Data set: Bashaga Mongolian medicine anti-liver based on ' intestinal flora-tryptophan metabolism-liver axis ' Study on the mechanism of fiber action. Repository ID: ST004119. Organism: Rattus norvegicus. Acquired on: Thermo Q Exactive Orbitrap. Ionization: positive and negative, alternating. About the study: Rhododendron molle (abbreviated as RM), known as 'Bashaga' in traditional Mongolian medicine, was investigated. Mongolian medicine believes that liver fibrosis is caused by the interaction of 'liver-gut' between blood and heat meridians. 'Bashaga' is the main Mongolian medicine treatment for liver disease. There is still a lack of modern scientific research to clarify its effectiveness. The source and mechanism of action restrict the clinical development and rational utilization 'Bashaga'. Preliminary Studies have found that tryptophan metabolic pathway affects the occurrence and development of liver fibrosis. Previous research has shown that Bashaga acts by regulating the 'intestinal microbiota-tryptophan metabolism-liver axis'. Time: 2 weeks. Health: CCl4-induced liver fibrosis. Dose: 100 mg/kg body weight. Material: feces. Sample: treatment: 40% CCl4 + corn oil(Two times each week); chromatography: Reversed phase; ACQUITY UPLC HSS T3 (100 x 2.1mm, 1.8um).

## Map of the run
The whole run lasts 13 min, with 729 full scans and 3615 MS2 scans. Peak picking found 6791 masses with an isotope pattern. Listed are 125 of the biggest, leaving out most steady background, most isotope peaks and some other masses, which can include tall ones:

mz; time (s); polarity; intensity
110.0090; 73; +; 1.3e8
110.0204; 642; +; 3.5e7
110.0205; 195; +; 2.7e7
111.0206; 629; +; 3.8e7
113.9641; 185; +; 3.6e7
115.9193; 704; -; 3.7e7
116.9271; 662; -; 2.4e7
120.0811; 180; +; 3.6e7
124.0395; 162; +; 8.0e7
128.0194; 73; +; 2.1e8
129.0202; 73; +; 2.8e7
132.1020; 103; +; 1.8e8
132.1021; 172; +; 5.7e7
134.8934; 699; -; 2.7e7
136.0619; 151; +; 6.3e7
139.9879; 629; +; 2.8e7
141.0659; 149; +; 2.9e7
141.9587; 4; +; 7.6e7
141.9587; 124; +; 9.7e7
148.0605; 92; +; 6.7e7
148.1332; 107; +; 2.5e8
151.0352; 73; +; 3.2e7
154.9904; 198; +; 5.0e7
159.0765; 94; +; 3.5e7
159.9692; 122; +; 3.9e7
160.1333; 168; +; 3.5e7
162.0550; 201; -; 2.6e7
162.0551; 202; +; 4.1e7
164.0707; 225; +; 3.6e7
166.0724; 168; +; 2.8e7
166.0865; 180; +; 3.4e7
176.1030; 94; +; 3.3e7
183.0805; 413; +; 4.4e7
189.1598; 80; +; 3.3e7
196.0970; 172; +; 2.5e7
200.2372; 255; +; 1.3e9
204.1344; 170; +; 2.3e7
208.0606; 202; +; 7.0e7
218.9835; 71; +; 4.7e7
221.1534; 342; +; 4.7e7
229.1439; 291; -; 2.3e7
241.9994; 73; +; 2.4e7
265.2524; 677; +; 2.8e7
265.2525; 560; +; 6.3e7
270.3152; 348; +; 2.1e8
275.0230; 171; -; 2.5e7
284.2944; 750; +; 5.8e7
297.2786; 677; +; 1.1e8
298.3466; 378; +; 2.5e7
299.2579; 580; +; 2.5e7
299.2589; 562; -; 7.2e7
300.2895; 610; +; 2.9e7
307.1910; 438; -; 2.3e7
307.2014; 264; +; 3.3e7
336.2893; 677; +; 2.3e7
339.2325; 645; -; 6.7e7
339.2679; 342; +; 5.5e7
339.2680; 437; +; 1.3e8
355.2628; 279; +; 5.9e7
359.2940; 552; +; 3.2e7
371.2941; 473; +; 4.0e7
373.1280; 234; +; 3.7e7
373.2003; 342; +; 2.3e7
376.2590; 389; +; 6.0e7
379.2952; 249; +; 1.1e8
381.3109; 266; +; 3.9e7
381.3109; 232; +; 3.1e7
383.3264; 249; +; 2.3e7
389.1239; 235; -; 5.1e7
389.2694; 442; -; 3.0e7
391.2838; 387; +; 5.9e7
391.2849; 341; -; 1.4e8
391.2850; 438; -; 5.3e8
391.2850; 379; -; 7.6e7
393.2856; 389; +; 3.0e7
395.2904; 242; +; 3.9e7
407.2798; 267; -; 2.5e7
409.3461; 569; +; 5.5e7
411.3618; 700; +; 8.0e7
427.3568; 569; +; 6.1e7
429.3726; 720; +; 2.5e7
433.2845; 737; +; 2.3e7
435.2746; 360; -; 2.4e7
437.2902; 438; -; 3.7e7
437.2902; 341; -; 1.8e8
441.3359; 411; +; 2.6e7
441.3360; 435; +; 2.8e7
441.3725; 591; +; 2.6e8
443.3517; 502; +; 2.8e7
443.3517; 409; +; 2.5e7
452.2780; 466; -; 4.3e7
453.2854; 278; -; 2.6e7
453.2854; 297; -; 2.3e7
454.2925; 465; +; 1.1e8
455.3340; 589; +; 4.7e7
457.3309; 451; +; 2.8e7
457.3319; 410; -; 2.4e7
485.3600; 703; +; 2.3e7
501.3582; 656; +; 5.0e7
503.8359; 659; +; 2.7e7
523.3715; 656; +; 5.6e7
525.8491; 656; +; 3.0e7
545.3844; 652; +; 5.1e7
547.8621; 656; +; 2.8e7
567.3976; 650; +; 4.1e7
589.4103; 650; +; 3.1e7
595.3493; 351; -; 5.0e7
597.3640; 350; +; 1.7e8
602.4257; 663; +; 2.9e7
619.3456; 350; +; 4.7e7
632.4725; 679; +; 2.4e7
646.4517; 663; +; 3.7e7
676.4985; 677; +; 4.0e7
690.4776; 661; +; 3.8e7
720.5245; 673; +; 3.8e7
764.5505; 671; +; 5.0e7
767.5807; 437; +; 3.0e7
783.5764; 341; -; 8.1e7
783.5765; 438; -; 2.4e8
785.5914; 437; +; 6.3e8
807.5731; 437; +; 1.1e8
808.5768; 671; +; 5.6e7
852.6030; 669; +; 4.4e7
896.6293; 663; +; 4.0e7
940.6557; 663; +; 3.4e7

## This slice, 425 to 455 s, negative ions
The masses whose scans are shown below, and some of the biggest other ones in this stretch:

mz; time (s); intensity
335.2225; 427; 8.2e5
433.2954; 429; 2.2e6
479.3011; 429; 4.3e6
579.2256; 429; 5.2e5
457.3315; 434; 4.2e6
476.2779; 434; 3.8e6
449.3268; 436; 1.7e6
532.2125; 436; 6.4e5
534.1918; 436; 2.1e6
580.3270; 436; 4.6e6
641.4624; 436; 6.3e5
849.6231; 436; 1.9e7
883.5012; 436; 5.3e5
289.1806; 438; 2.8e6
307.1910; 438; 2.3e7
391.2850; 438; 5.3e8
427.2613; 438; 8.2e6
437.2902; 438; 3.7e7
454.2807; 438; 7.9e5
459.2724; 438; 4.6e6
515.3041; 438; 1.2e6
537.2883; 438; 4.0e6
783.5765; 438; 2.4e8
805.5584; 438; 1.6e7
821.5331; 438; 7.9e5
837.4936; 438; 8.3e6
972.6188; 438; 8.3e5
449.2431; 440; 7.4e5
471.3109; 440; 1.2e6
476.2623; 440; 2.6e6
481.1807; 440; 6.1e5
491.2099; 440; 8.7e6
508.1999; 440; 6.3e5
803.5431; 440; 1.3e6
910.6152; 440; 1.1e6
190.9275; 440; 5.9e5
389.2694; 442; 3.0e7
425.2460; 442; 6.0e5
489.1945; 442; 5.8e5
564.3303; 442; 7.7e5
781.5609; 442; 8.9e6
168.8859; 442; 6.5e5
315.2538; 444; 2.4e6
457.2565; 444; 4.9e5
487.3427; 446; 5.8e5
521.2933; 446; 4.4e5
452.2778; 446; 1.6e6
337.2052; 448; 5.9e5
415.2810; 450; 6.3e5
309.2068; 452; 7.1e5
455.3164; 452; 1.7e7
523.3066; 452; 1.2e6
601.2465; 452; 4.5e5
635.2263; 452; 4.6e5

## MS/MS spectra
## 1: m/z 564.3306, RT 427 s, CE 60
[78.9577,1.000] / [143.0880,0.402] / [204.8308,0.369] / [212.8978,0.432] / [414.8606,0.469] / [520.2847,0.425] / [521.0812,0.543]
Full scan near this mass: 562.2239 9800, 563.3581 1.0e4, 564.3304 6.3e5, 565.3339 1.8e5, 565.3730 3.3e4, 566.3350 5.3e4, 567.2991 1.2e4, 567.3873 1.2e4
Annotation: Tentative composition C27H51NO9P-. This scan alone may not settle the call.

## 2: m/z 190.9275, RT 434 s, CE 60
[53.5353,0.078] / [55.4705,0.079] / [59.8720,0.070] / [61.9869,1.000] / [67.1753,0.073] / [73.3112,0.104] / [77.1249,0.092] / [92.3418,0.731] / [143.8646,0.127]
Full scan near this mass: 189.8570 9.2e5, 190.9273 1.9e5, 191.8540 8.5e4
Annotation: Likely inorganic or metal-containing ion. This scan alone may not settle the call. (p = 0.78)

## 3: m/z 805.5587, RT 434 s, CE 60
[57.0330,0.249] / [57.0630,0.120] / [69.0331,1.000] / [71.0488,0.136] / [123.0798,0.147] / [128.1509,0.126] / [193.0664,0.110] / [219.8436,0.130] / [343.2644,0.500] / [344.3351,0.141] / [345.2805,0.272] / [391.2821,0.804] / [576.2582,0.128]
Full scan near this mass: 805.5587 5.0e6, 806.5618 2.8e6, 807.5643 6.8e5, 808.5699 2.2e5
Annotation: Composition C48H78NaO8-; not identified further. Another ion of the same compound would help confirm this.

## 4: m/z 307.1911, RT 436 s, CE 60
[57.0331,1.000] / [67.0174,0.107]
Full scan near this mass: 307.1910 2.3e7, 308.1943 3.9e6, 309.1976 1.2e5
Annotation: Tentative composition C18H27O4-. This scan alone may not settle the call.

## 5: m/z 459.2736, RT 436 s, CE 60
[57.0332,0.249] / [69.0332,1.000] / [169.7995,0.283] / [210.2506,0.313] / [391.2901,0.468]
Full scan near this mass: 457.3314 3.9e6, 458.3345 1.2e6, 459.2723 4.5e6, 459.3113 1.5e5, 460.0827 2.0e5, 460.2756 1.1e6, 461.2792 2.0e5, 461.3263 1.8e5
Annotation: Tentative composition C25H40NaO6-. Another ion of the same compound would help confirm this.

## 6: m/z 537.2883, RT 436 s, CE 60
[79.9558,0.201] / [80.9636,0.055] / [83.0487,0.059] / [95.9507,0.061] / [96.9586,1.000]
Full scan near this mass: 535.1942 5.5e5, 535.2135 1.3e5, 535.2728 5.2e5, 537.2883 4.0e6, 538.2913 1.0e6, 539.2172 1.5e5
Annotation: Tentative composition C27H46NaO7S-. Another ion of the same compound would help confirm this.

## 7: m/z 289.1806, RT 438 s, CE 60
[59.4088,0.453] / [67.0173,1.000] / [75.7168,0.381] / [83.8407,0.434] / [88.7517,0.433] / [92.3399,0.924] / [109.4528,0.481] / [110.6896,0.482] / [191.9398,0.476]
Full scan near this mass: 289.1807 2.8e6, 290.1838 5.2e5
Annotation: Tentative composition C18H25O3-. This scan alone may not settle the call. Some main peaks are unassigned, so the spectrum may be mixed.

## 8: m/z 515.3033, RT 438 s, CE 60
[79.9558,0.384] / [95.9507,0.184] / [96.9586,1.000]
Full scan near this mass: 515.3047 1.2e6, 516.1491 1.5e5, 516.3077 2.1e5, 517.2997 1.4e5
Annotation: Ion C27H47O7S-, likely [M-H]- of C27H48O7S; structure open.

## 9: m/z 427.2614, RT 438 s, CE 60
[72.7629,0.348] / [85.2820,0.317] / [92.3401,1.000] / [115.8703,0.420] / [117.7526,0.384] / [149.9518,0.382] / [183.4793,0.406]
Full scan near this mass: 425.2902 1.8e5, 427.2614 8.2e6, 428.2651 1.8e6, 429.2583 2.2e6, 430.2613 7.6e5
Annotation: Composition C24H40ClO4-; not identified further. Another ion of the same compound would help confirm this. Some main peaks are unassigned, so the spectrum may be mixed.

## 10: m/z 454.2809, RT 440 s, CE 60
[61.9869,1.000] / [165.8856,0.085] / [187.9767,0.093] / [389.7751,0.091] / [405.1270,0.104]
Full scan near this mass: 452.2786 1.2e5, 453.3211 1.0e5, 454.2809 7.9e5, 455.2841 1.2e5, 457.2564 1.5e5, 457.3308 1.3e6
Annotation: Appears at about the same time as scan 9, and the two masses fit one molecule, C24H40O4, as [M+Cl]- there and [M+NO3]- here. The ion is then C24H40NO7-.

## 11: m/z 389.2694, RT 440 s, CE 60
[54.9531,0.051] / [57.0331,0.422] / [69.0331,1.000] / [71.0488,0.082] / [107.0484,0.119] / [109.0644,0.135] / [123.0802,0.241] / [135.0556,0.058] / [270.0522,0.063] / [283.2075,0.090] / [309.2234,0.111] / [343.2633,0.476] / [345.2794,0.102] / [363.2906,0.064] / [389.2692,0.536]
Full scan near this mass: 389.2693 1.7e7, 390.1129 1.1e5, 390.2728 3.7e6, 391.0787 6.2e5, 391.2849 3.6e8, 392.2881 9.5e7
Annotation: Composition C24H37O4-; not identified further.

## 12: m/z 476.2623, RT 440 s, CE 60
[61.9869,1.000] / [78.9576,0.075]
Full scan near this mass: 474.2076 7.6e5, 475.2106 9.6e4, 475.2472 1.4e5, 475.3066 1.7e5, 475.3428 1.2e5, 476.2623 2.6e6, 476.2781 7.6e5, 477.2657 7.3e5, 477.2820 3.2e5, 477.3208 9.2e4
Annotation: Tentative composition C24H39NNaO7-. Another ion of the same compound would help confirm this.

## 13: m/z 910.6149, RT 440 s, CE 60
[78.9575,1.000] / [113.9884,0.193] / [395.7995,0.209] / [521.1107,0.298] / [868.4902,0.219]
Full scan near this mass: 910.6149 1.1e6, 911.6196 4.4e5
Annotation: Tentative composition C50H89NO11P-. This scan alone may not settle the call. Some main peaks are unassigned, so the spectrum may be mixed.

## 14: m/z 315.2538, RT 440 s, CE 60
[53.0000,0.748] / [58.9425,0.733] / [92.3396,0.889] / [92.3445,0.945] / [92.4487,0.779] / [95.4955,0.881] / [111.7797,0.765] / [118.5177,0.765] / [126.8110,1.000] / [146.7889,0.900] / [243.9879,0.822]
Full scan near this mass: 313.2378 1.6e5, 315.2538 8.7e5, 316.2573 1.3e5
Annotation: Composition C18H35O4-; not identified further. Some main peaks are unassigned, so the spectrum may be mixed.

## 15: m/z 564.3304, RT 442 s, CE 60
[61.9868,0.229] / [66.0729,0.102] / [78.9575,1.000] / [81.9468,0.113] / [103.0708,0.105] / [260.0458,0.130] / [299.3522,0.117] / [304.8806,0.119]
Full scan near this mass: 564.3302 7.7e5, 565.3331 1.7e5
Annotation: Tentative composition C27H51NO9P-. This scan alone may not settle the call. Some main peaks are unassigned, so the spectrum may be mixed.

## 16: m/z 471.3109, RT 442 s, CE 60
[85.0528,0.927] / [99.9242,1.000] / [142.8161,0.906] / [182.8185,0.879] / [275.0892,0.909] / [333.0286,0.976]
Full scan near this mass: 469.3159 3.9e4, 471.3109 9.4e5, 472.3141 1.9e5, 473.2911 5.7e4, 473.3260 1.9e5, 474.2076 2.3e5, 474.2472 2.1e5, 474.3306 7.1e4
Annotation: Tentative composition C29H43O5-. This scan alone may not settle the call. Some main peaks are unassigned, so the spectrum may be mixed.

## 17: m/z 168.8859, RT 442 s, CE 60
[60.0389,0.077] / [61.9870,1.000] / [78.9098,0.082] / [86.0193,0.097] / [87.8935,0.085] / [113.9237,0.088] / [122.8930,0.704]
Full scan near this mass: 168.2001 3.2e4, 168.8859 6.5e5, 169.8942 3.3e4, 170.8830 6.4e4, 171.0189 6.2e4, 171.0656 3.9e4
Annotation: Likely inorganic or metal-containing ion. (p = 0.65)

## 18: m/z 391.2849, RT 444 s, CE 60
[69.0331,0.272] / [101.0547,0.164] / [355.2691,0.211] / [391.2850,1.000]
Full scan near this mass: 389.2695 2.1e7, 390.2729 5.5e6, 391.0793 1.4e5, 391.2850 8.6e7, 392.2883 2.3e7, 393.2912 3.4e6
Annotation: Elutes with scan 9, and together they fit one molecule, C24H40O4, as [M+Cl]- there and [M-H]- here. The ion is then C24H39O4-.

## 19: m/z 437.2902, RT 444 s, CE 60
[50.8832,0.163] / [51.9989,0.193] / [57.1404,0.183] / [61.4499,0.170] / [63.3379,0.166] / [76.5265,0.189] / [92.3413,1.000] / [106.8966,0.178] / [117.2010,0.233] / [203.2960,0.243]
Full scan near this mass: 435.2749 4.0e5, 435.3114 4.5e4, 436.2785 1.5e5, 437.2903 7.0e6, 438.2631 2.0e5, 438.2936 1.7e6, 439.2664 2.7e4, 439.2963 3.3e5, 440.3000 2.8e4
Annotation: Comes out with scan 9, and together they fit one molecule, C24H40O4, as [M+Cl]- there and [M+HCOO]- here. That would make the ion C25H41O6-.

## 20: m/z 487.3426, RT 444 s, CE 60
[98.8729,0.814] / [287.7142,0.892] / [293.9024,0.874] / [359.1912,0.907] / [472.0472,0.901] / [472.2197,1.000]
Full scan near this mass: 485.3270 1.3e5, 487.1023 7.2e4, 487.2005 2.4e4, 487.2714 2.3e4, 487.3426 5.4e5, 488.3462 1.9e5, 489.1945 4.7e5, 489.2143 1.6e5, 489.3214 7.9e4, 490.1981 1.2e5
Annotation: Tentative composition C30H47O5-. Some main peaks are unassigned, so the spectrum may be mixed.

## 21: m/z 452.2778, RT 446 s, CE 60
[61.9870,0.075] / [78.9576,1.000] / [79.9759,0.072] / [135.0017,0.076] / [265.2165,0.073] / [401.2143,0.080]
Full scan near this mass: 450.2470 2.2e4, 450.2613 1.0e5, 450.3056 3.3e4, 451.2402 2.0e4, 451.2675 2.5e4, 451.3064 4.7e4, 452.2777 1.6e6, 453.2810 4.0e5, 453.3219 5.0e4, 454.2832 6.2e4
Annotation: Tentative composition C21H43NO7P-.

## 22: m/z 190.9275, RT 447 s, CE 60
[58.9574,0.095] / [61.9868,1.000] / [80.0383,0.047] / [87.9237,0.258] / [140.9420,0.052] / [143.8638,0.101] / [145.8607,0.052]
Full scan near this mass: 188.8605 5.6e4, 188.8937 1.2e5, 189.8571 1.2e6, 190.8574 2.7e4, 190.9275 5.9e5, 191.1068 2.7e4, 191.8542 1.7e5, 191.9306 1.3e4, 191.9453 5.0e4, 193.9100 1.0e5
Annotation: Likely inorganic or metal-containing ion. (p = 0.80)

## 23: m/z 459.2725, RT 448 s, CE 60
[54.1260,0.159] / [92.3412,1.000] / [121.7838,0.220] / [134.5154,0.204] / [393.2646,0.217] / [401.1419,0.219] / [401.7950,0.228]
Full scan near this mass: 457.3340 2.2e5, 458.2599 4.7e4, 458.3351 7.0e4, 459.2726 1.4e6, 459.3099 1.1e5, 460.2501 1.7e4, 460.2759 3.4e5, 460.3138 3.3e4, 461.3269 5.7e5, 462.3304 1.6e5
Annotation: Elutes with scan 9, and together they fit one molecule, C24H40O4, as [M+Cl]- there and [M-H+HCOONa]- here. That would make the ion C25H40NaO6-.

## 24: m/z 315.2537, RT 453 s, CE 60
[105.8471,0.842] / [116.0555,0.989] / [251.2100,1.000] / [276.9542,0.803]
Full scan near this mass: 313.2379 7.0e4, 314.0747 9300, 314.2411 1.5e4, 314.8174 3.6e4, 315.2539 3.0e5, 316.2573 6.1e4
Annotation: Composition C18H35O4-; not identified further. Some main peaks are unassigned, so the spectrum may be mixed.

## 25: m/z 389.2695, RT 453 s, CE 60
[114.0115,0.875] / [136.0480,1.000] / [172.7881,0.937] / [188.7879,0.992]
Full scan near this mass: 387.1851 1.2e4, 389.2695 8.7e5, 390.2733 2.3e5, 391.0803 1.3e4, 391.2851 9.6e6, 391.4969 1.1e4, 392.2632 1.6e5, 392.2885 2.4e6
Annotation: Tentative composition C24H37O4-. Some main peaks are unassigned, so the spectrum may be mixed.

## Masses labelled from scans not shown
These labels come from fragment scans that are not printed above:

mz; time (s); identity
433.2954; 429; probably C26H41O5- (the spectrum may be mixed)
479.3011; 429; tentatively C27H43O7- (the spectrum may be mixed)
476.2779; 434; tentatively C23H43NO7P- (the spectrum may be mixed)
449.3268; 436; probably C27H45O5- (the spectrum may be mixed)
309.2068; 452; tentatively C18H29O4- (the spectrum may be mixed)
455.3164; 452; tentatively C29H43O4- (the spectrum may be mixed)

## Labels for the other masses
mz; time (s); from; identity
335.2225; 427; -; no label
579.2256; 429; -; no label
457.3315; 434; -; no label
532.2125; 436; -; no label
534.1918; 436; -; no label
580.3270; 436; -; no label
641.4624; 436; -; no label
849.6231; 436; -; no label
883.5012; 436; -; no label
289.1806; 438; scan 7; tentatively C18H25O3- (the spectrum may be mixed)
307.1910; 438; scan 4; tentatively C18H27O4-
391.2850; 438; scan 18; tentatively C24H39O4-, which with 437.2902, 427.2613, 454.2807, 459.2724, 783.5765 and 805.5584 fits [M-H]- of C24H40O4
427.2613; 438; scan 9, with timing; probably [M+Cl]- of the molecule that gives 391.2850 (tentatively C24H40O4)
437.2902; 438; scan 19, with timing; probably [M+HCOO]- of the molecule that gives 391.2850 (tentatively C24H40O4)
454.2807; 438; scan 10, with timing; probably [M+NO3]- of the molecule that gives 391.2850 (tentatively C24H40O4)
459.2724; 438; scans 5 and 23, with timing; probably [M-H+HCOONa]- of the molecule that gives 391.2850 (tentatively C24H40O4)
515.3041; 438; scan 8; probably C27H48O7S [M-H]-
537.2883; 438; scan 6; tentatively C27H46NaO7S-
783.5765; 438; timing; probably [2M-H]- of the molecule that gives 391.2850 (tentatively C24H40O4)
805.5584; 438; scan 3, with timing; probably [2M+Na-2H]- of the molecule that gives 391.2850 (tentatively C24H40O4)
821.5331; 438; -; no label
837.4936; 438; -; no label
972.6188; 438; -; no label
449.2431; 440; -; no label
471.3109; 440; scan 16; tentatively C29H43O5- (the spectrum may be mixed)
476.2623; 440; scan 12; tentatively C24H39NNaO7-
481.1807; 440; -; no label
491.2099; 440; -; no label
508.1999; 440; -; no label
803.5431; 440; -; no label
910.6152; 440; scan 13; tentatively C50H89NO11P- (the spectrum may be mixed)
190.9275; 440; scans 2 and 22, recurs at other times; probably an inorganic or metal-containing ion (perhaps background, or a peak's tail)
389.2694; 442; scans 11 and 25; probably C24H37O4-, which with 425.2460 and 457.2565 fits [M-H]- of C24H38O4
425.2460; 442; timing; probably [M+Cl]- of the molecule that gives 389.2694 (C24H38O4)
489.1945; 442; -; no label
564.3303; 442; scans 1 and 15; tentatively C27H51NO9P-
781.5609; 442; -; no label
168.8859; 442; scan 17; probably an inorganic or metal-containing ion
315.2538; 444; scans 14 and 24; probably C18H35O4- (the spectrum may be mixed)
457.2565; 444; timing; probably [M-H+HCOONa]- of the molecule that gives 389.2694 (C24H38O4)
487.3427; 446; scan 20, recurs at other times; tentatively C30H47O5- (the spectrum may be mixed) (perhaps background, or a peak's tail)
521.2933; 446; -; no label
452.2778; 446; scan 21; tentatively C21H43NO7P-
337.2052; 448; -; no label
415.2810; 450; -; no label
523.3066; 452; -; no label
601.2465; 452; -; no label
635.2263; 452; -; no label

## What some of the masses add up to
- At 438 s, 7 masses probably come from one molecule, C24H40O4: 391.2850 [M-H]-, 437.2902 [M+HCOO]-, 427.2613 [M+Cl]-, 454.2807 [M+NO3]-, 459.2724 [M-H+HCOONa]-, 783.5765 [2M-H]- and 805.5584 [2M+Na-2H]-.
- At 442 s, 3 masses probably come from one molecule, C24H38O4: 389.2694 [M-H]-, 425.2460 [M+Cl]- and 457.2565 [M-H+HCOONa]-.